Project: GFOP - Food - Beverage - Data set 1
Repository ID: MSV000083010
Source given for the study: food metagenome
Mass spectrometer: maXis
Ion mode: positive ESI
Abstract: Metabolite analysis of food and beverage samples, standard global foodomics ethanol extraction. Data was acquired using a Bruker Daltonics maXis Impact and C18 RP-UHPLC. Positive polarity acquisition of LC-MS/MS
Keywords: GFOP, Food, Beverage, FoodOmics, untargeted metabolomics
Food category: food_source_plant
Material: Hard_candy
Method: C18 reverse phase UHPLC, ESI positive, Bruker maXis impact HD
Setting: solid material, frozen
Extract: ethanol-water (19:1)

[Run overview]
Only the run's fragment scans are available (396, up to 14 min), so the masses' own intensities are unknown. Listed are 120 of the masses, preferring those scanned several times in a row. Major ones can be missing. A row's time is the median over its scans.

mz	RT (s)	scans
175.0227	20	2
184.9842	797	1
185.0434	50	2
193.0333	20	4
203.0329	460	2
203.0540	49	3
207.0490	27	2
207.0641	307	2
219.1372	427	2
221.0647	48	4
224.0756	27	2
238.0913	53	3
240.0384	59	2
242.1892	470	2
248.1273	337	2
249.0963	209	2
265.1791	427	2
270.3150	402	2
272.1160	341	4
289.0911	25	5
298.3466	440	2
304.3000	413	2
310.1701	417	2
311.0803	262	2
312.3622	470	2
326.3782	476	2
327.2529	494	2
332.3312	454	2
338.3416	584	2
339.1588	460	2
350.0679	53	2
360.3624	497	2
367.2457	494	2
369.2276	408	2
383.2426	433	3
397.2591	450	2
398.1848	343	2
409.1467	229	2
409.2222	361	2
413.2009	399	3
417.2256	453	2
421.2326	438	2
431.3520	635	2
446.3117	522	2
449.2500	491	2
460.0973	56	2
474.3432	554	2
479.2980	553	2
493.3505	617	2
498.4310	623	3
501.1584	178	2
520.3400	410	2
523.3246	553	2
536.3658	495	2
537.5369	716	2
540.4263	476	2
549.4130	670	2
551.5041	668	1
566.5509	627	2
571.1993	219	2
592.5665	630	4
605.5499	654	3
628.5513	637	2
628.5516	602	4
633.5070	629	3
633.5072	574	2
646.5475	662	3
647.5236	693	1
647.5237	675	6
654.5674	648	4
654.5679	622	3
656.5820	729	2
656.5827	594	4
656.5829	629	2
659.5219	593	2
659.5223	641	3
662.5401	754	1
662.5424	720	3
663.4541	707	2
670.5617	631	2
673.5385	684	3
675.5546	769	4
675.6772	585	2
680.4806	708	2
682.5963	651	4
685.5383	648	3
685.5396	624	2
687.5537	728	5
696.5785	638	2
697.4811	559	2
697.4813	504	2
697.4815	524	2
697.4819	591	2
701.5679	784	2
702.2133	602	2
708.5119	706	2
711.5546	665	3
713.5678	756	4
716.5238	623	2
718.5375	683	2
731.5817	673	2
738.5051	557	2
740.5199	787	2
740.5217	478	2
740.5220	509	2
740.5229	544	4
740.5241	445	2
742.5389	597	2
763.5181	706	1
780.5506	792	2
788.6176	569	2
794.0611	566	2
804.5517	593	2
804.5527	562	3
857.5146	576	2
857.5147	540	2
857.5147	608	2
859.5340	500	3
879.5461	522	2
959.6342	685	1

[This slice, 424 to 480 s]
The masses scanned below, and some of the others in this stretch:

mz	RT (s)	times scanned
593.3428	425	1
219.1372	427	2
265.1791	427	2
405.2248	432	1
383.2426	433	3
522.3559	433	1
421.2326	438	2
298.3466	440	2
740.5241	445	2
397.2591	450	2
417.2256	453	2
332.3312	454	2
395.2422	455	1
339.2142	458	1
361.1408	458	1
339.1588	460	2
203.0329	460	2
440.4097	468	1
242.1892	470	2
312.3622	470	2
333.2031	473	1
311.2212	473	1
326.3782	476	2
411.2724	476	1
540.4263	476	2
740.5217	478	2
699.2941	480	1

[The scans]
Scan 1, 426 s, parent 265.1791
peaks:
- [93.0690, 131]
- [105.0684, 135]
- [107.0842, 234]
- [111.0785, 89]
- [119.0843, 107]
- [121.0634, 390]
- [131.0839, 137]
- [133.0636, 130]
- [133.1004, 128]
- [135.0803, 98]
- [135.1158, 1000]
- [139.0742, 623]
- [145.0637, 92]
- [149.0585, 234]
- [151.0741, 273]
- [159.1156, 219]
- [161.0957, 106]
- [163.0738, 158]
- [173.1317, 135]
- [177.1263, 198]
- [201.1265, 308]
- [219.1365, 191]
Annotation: Composition C16H25O3+; not identified further. Confidence 1.00.
Fragment ions:
m/z 93.0690 C7H9+ loss of C9H16O3
m/z 105.0684 C8H9+ loss of C8H16O3
m/z 107.0842 C8H11+ loss of C8H14O3
m/z 111.0785 C7H11O+ loss of C9H14O2
m/z 119.0843 C9H11+ loss of C7H14O3
m/z 121.0634 C8H9O+ loss of C8H16O2
m/z 131.0839 C10H11+ loss of C6H14O3
m/z 133.0636 C9H9O+ loss of C7H16O2
m/z 133.1004 C10H13+ loss of C6H12O3
m/z 135.1158 C10H15+ loss of C6H10O3
m/z 139.0742 C8H11O2+ loss of C8H14O
m/z 145.0637 C10H9O+
m/z 149.0585 C9H9O2+ loss of C7H16O
m/z 151.0741 C9H11O2+ loss of C7H14O
m/z 159.1156 C12H15+ loss of C4H10O3
m/z 161.0957 C11H13O+ loss of C5H12O2
m/z 163.0738 C10H11O2+ loss of C6H14O
m/z 173.1317 C13H17+ loss of C3H8O3
m/z 177.1263 C12H17O+ loss of C4H8O2
m/z 201.1265 C14H17O+
m/z 219.1365 C14H19O2+ loss of C2H6O

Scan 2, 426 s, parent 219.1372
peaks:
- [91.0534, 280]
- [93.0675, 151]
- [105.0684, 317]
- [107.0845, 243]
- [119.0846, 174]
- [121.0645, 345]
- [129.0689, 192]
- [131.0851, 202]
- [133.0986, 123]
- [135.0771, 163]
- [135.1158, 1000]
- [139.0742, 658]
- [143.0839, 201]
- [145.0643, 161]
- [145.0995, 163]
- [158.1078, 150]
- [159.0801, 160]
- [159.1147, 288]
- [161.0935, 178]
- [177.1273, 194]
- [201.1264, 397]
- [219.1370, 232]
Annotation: Composition C14H19O2+; not identified further. Confidence 1.00.
Fragment ions:
m/z 91.0534 C7H7+ loss of C7H12O2
m/z 105.0684 C8H9+ loss of C6H10O2
m/z 107.0845 C8H11+ loss of C6H8O2
m/z 119.0846 C9H11+ loss of C5H8O2
m/z 121.0645 C8H9O+ loss of C6H10O
m/z 129.0689 C10H9+ loss of C4H10O2
m/z 131.0851 C10H11+ loss of C4H8O2
m/z 135.1158 C10H15+ loss of C4H4O2
m/z 139.0742 C8H11O2+ loss of C6H8
m/z 143.0839 C11H11+ loss of C3H8O2
m/z 145.0643 C10H9O+ loss of C4H10O
m/z 145.0995 C11H13+ loss of C3H6O2
m/z 158.1078 C12H14+•
m/z 159.1147 C12H15+ loss of C2H4O2
m/z 161.0935 C11H13O+ loss of C3H6O
m/z 201.1264 C14H17O+ loss of H2O
m/z 219.1370 C14H19O2+ (precursor)

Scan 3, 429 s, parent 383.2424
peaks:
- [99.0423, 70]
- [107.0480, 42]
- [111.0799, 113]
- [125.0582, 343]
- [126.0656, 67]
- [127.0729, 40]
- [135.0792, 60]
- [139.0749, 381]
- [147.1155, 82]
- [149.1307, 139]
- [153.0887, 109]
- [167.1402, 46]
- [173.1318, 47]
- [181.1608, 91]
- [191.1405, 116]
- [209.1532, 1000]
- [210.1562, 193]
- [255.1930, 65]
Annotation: Best ion formula, uncertain: C21H35O6+. Confidence 0.59.
Fragment ions:
m/z 99.0423 C5H7O2+
m/z 107.0480 C7H7O+
m/z 111.0799 C7H11O+
m/z 125.0582 C7H9O2+
m/z 135.0792 C9H11O+
m/z 139.0749 C8H11O2+
m/z 147.1155 C11H15+
m/z 149.1307 C11H17+
m/z 153.0887 C9H13O2+
m/z 173.1318 C13H17+
m/z 191.1405 C13H19O+ loss of C8H16O5
m/z 255.1930 C15H27O3+ loss of C6H8O3

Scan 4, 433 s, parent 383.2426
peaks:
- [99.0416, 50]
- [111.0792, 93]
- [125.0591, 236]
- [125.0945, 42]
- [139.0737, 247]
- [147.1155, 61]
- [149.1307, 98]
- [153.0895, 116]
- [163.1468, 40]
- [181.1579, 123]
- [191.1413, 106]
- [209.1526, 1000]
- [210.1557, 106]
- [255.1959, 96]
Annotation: Best ion formula, uncertain: C21H35O6+. Confidence 0.59.
Fragment ions:
m/z 111.0792 C7H11O+
m/z 125.0591 C7H9O2+
m/z 125.0945 C8H13O+
m/z 139.0737 C8H11O2+
m/z 147.1155 C11H15+
m/z 149.1307 C11H17+
m/z 153.0895 C9H13O2+
m/z 163.1468 C12H19+
m/z 181.1579 C12H21O+
m/z 191.1413 C13H19O+ loss of C8H16O5
m/z 209.1526 C13H21O2+ loss of C8H14O4

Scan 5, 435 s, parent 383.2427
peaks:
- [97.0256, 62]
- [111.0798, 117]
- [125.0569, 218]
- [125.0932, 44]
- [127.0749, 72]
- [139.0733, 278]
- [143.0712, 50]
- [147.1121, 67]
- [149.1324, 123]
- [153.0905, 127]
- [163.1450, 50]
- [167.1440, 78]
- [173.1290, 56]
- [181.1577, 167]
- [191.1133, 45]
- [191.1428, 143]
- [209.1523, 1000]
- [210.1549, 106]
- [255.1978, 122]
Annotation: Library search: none. No confident formula. Fragments with one fitting formula: 153.0905 C9H13O2+, 127.0749 C7H11O2+, 111.0798 C7H11O+.

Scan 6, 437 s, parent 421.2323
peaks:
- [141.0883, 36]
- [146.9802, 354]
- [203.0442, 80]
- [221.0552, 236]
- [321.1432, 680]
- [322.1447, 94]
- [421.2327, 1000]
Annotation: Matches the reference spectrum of Tri(butoxyethyl)phosphate. Formula C18H39O7P, ion [M+Na]+, structure CCCCOCCOP(=O)(OCCOCCCC)OCCOCCCC. Compound class: Organic acids and derivatives > Organic phosphoric acids and derivatives.
Fragment ions:
m/z 141.0883 C6H14NaO2+
m/z 146.9802 C2H5NaO4P+
m/z 421.2327 C18H39NaO7P+ (precursor)

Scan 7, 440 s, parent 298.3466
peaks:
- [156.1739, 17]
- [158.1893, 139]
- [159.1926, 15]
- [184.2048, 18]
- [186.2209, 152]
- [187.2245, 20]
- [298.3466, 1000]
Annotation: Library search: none. Ranked ion formulas (unconfirmed): C20H44N+, score 0.86. Under C20H44N+: fragments: 186.2209 C12H28N+, 184.2048 C12H26N+, 158.1893 C10H24N+, 156.1739 C10H22N+.

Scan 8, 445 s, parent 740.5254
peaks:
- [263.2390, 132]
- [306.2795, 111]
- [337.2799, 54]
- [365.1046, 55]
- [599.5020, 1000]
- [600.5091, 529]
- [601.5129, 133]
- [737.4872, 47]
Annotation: Lipid: PE 36:4 (C41H74NO8P, [M+H]+).
Fragment ions:
m/z 600.5091 C35H71NO4P+ loss of C6H4O4

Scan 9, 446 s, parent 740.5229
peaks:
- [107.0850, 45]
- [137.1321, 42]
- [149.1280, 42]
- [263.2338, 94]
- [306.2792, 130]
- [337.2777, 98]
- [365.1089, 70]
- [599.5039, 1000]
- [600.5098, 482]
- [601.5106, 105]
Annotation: Composition C41H75NO8P+; not identified further.

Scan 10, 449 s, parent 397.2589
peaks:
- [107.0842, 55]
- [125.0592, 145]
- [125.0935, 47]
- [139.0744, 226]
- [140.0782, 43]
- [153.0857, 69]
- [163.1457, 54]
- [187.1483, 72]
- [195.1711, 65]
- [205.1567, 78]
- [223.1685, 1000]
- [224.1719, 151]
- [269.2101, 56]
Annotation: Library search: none. No confident formula. Fragments with one fitting formula: 125.0592 C7H9O2+, 107.0842 C8H11+.

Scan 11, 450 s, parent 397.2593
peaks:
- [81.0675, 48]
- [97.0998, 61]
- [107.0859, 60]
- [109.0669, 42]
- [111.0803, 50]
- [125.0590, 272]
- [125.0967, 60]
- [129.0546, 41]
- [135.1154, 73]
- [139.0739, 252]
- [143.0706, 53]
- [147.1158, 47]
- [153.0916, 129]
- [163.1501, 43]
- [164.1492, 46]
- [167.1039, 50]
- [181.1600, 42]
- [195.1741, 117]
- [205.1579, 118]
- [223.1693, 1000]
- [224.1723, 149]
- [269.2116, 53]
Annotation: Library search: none. No confident formula. Fragments with one fitting formula: 135.1154 C10H15+, 125.0590 C7H9O2+, 97.0998 C7H13+.

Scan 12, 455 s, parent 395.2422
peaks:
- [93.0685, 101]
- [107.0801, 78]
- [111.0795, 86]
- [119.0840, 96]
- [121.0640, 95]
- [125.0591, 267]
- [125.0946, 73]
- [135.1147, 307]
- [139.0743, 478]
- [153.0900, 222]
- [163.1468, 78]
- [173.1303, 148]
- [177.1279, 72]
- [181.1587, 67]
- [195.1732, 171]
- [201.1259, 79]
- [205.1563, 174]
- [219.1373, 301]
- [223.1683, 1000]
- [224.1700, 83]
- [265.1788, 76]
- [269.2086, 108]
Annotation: Likely formula C22H34O6 ([M+H]+, ion C22H35O6+). Confidence 0.78.
Fragment ions:
m/z 93.0685 C7H9+
m/z 111.0795 C7H11O+
m/z 119.0840 C9H11+
m/z 121.0640 C8H9O+
m/z 125.0591 C7H9O2+
m/z 125.0946 C8H13O+
m/z 135.1147 C10H15+
m/z 139.0743 C8H11O2+
m/z 153.0900 C9H13O2+
m/z 163.1468 C12H19+
m/z 173.1303 C13H17+
m/z 195.1732 C13H23O+
m/z 201.1259 C14H17O+ loss of C8H18O5
m/z 205.1563 C14H21O+ loss of C8H14O5
m/z 219.1373 C14H19O2+ loss of C8H16O4
m/z 223.1683 C14H23O2+ loss of C8H12O4
m/z 265.1788 C16H25O3+ loss of C6H10O3
m/z 269.2086 C16H29O3+ loss of C6H6O3

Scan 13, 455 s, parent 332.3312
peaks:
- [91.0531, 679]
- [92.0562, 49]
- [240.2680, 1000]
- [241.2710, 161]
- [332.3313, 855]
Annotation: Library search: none. Ranked ion formulas (unconfirmed): C23H42N+, score 0.85. Under C23H42N+: peaks explained: 240.2680 C16H34N+, 91.0531 C7H7+.

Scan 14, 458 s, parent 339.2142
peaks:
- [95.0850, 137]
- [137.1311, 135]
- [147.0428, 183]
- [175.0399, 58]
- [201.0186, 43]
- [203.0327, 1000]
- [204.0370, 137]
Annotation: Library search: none. No confident formula. Fragments with one fitting formula: 137.1311 C10H17+, 95.0850 C7H11+.

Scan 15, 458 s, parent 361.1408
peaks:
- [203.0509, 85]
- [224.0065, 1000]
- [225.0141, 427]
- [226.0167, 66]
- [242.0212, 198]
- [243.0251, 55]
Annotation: Tentatively 8-geranyloxypsoralen, CC(C)=CCCC(C)=CCOc1c2occc2cc2ccc(=O)oc12 or a related isomer (C21H22O4, [M+Na]+). Confidence 0.65.
Structure candidates for C21H22O4 [M+Na]+, most likely first:
8-geranyloxypsoralen, CC(C)=CCCC(C)=CCOc1c2occc2cc2ccc(=O)oc12, p=23%
Archangelin, CC1=C(COc2c3ccoc3cc3oc(=O)ccc23)CCC(C)(C)C1, p=6%
Bergamottin, CC(C)=CCCC(C)=CCOc1c2ccoc2cc2oc(=O)ccc12, p=6%
CC1=C(COc2c3occc3cc3ccc(=O)oc23)CC(C)(C)CC1, p=3%
none of these, p=62%
Fragment ions:
m/z 225.0141 C11H6NaO4+ loss of C10H16

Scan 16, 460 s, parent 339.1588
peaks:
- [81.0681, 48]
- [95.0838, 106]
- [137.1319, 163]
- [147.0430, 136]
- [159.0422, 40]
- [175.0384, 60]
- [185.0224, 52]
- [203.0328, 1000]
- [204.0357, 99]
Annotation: Appears at about the same time as scan 15, and together they fit one molecule, C21H22O4, as [M+Na]+ there and [M+H]+ here. Likely 8-geranyloxypsoralen, CC(C)=CCCC(C)=CCOc1c2occc2cc2ccc(=O)oc12 or a close isomer (C21H22O4, [M+H]+). Confidence 0.71. Likely class: Coumarins and derivatives.
Structure candidates for C21H22O4 [M+H]+, most likely first:
8-geranyloxypsoralen, CC(C)=CCCC(C)=CCOc1c2occc2cc2ccc(=O)oc12, p=26%
CC1=C(COc2c3occc3cc3ccc(=O)oc23)CC(C)(C)CC1, p=8%
none of these, p=66%
Fragment ions:
m/z 81.0681 C6H9+
m/z 95.0838 C7H11+
m/z 137.1319 C10H17+
m/z 147.0430 C9H7O2+ loss of C12H16O2
m/z 159.0422 C10H7O2+ loss of C11H16O2
m/z 175.0384 C10H7O3+ loss of C11H16O
m/z 203.0328 C11H7O4+ loss of C10H16

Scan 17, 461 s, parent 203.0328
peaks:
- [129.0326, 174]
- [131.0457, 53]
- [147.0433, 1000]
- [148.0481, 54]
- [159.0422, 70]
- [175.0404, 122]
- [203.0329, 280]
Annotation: Likely formula C11H6O4 ([M+H]+, ion C11H7O4+). Confidence 0.96. Likely class: Coumarins and derivatives.
Fragment ions:
m/z 129.0326 C9H5O+ loss of C2H2O3
m/z 147.0433 C9H7O2+ loss of C2O2
m/z 159.0422 C10H7O2+ loss of CO2
m/z 203.0329 C11H7O4+ (precursor)

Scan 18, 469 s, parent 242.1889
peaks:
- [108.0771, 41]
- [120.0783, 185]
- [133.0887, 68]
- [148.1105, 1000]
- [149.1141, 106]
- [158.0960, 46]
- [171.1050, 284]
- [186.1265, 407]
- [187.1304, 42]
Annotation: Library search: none. Ranked ion formulas (unconfirmed): C17H24N+, score 0.53. If right, neutral C17H23N, [M+H]+. Under C17H24N+: fragments: 186.1265 C13H16N+, 158.0960 C11H12N+, 148.1105 C10H14N+.

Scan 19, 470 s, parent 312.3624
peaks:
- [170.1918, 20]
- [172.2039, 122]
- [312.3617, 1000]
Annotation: Composition C21H46N+; not identified further. Confidence 0.97. Likely class: Organonitrogen compounds. This scan alone may not settle the call.
Structure candidates for C21H45N [M+H]+, most likely first:
N-Methyldidecylamine, CCCCCCCCCCN(C)CCCCCCCCCC, p=22%
none of these, p=78%
Fragment ions:
m/z 172.2039 C11H26N+ loss of C10H20
m/z 312.3617 C21H46N+ (precursor)

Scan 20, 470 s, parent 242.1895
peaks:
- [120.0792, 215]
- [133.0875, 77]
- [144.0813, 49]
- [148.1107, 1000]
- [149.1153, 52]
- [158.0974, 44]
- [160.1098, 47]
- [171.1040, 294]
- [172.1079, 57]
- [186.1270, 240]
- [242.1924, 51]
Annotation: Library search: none. Ranked ion formulas (unconfirmed): C17H24N+, score 0.91. If right, neutral C17H23N, [M+H]+. Under C17H24N+: assigned product ions: 186.1270 C13H16N+, 160.1098 C11H14N+, 148.1107 C10H14N+, 120.0792 C8H10N+.

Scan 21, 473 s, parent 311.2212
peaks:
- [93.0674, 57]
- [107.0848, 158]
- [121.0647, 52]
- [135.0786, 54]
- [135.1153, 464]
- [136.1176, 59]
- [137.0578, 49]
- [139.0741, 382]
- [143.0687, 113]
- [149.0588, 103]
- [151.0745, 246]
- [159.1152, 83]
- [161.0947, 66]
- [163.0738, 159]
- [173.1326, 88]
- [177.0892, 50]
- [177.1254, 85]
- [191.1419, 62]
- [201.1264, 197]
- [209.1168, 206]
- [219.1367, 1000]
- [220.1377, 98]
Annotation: Best ion formula, uncertain: C18H31O4+. Confidence 0.68.
Fragment ions:
m/z 107.0848 C8H11+
m/z 121.0647 C8H9O+ loss of C10H22O3
m/z 135.0786 C9H11O+ loss of C9H20O3
m/z 135.1153 C10H15+ loss of C8H16O4
m/z 137.0578 C8H9O2+ loss of C10H22O2
m/z 139.0741 C8H11O2+ loss of C10H20O2
m/z 143.0687 C7H11O3+ loss of C11H20O
m/z 149.0588 C9H9O2+
m/z 151.0745 C9H11O2+ loss of C9H20O2
m/z 159.1152 C12H15+
m/z 161.0947 C11H13O+
m/z 163.0738 C10H11O2+
m/z 177.1254 C12H17O+ loss of C6H14O3
m/z 191.1419 C13H19O+ loss of C5H12O3

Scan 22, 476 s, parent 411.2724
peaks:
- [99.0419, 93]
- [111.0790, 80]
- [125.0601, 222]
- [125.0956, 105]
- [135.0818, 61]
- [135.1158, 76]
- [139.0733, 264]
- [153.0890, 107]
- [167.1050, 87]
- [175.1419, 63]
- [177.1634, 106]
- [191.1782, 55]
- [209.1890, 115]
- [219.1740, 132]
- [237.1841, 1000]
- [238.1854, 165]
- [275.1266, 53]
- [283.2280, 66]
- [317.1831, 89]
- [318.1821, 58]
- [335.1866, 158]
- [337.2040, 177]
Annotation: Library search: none. No confident formula. Fragments with one fitting formula: 135.1158 C10H15+, 125.0956 C8H13O+.

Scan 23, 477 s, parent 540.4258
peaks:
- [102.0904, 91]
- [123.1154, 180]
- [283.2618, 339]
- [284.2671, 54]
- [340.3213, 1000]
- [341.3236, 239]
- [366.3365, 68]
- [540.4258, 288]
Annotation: Composition C31H58NO6+; not identified further.

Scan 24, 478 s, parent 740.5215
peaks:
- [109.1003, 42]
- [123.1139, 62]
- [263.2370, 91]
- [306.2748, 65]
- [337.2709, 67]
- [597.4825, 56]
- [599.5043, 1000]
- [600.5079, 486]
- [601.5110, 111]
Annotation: Composition C41H75NO8P+; not identified further.

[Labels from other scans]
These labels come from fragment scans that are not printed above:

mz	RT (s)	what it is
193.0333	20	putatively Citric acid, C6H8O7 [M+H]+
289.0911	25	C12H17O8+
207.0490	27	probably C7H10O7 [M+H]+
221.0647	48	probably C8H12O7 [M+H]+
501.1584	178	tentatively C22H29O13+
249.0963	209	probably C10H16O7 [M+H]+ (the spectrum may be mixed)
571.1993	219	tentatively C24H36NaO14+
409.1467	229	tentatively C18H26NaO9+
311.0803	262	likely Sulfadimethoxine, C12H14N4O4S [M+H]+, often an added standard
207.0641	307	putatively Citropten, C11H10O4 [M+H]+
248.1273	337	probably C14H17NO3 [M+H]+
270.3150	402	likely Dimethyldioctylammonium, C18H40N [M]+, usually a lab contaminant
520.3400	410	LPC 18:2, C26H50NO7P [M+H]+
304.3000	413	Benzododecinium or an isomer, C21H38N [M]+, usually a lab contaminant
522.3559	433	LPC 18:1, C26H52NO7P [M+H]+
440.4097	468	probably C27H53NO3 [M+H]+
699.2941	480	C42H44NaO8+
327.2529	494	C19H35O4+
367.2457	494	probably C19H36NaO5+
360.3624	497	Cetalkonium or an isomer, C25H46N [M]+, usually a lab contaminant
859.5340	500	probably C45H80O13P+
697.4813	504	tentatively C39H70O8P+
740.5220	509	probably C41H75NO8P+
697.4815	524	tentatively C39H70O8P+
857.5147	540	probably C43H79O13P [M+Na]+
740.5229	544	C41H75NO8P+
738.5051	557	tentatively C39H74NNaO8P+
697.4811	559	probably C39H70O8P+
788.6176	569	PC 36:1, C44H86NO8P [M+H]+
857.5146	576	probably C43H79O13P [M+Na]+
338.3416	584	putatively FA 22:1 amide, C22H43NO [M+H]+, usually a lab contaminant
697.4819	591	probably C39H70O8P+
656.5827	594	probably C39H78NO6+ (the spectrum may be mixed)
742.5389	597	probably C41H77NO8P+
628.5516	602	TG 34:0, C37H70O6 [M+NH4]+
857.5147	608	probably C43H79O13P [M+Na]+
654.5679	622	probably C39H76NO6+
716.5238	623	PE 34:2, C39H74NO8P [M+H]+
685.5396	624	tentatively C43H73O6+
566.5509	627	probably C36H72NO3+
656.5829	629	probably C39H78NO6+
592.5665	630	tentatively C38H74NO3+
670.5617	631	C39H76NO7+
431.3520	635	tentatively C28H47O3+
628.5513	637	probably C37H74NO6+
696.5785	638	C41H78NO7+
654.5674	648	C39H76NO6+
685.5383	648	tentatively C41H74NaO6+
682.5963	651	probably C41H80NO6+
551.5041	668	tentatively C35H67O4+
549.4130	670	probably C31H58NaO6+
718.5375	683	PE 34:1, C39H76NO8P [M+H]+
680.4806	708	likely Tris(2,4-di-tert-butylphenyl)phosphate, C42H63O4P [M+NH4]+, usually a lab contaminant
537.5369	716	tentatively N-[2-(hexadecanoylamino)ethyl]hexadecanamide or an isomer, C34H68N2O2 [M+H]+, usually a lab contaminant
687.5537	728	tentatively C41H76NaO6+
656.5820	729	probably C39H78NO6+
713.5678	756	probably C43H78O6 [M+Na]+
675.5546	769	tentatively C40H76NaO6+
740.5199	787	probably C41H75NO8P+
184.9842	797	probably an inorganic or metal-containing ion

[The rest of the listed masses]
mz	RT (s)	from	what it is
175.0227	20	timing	probably [M+H-H2O]+ of the molecule that gives 193.0333 (putatively Citric acid)
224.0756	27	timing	probably [M+NH4]+ of the molecule that gives 207.0490 (C7H10O7)
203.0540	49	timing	probably [M+H-H2O]+ of the molecule that gives 221.0647 (C8H12O7)
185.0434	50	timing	probably [M+H-2H2O]+ of the molecule that gives 221.0647 (C8H12O7)
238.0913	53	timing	probably [M+NH4]+ of the molecule that gives 221.0647 (C8H12O7)
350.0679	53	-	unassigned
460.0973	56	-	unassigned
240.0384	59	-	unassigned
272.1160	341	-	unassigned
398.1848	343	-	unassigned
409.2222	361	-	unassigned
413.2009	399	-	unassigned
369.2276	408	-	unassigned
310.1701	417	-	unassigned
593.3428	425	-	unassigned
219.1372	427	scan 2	C14H19O2+
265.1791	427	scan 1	C16H25O3+
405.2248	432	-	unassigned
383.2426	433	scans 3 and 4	tentatively C21H35O6+
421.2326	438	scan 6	putatively Tri(butoxyethyl)phosphate, C18H39O7P [M+Na]+, usually a lab contaminant
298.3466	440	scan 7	unassigned
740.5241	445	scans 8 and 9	PE 36:4, C41H74NO8P [M+H]+
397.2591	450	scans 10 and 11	unassigned
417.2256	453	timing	probably [M+Na]+ of the molecule that gives 395.2422 (C22H34O6)
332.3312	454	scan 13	unassigned
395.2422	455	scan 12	probably C22H34O6 [M+H]+
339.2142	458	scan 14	unassigned
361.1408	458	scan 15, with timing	probably [M+Na]+ of the molecule that gives 339.1588 (likely 8-geranyloxypsoralen or an isomer)
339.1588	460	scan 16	likely 8-geranyloxypsoralen or an isomer, C21H22O4 [M+H]+
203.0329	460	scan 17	probably C11H6O4 [M+H]+
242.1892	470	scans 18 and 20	unassigned
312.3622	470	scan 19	probably C21H46N+
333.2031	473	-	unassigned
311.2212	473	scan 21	tentatively C18H31O4+
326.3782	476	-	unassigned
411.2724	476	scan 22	unassigned
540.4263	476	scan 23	probably C31H58NO6+
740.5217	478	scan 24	probably C41H75NO8P+
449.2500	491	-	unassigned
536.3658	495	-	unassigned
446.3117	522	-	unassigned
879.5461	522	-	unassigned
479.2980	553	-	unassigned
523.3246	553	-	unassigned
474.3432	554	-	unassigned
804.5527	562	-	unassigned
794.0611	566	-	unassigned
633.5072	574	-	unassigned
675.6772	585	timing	probably [2M+H]+ of the molecule that gives 338.3416 (putatively FA 22:1 amide), usually a lab contaminant
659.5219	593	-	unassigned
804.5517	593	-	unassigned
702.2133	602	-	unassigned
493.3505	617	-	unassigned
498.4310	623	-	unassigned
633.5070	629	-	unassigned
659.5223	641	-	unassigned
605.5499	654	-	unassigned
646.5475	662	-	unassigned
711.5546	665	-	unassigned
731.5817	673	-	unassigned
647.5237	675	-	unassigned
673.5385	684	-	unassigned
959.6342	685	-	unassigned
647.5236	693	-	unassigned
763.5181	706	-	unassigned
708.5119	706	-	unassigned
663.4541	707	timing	probably [M+H]+ of the molecule that gives 680.4806 (likely Tris(2,4-di-tert-butylphenyl)phosphate), usually a lab contaminant
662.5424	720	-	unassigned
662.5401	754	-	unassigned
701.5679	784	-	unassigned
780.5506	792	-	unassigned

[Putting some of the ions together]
- At 20 s, 2 masses probably come from one molecule, putatively Citric acid (C6H8O7): 193.0333 [M+H]+ and 175.0227 [M+H-H2O]+.
- At 27 s, 2 masses probably come from one molecule, C7H10O7: 207.0490 [M+H]+ and 224.0756 [M+NH4]+.
- At 48 s, 4 masses probably come from one molecule, C8H12O7: 221.0647 [M+H]+, 238.0913 [M+NH4]+, 203.0540 [M+H-H2O]+ and 185.0434 [M+H-2H2O]+.
- At 455 s, 2 masses probably come from one molecule, C22H34O6: 395.2422 [M+H]+ and 417.2256 [M+Na]+.
- At 460 s, 2 masses probably come from one molecule, likely 8-geranyloxypsoralen or an isomer (C21H22O4): 339.1588 [M+H]+ and 361.1408 [M+Na]+.
- At 584 s, 2 masses probably come from one molecule, putatively FA 22:1 amide (C22H43NO), usually a lab contaminant: 338.3416 [M+H]+ and 675.6772 [2M+H]+.
- At 708 s, 2 masses probably come from one molecule, likely Tris(2,4-di-tert-butylphenyl)phosphate (C42H63O4P), usually a lab contaminant: 680.4806 [M+NH4]+ and 663.4541 [M+H]+.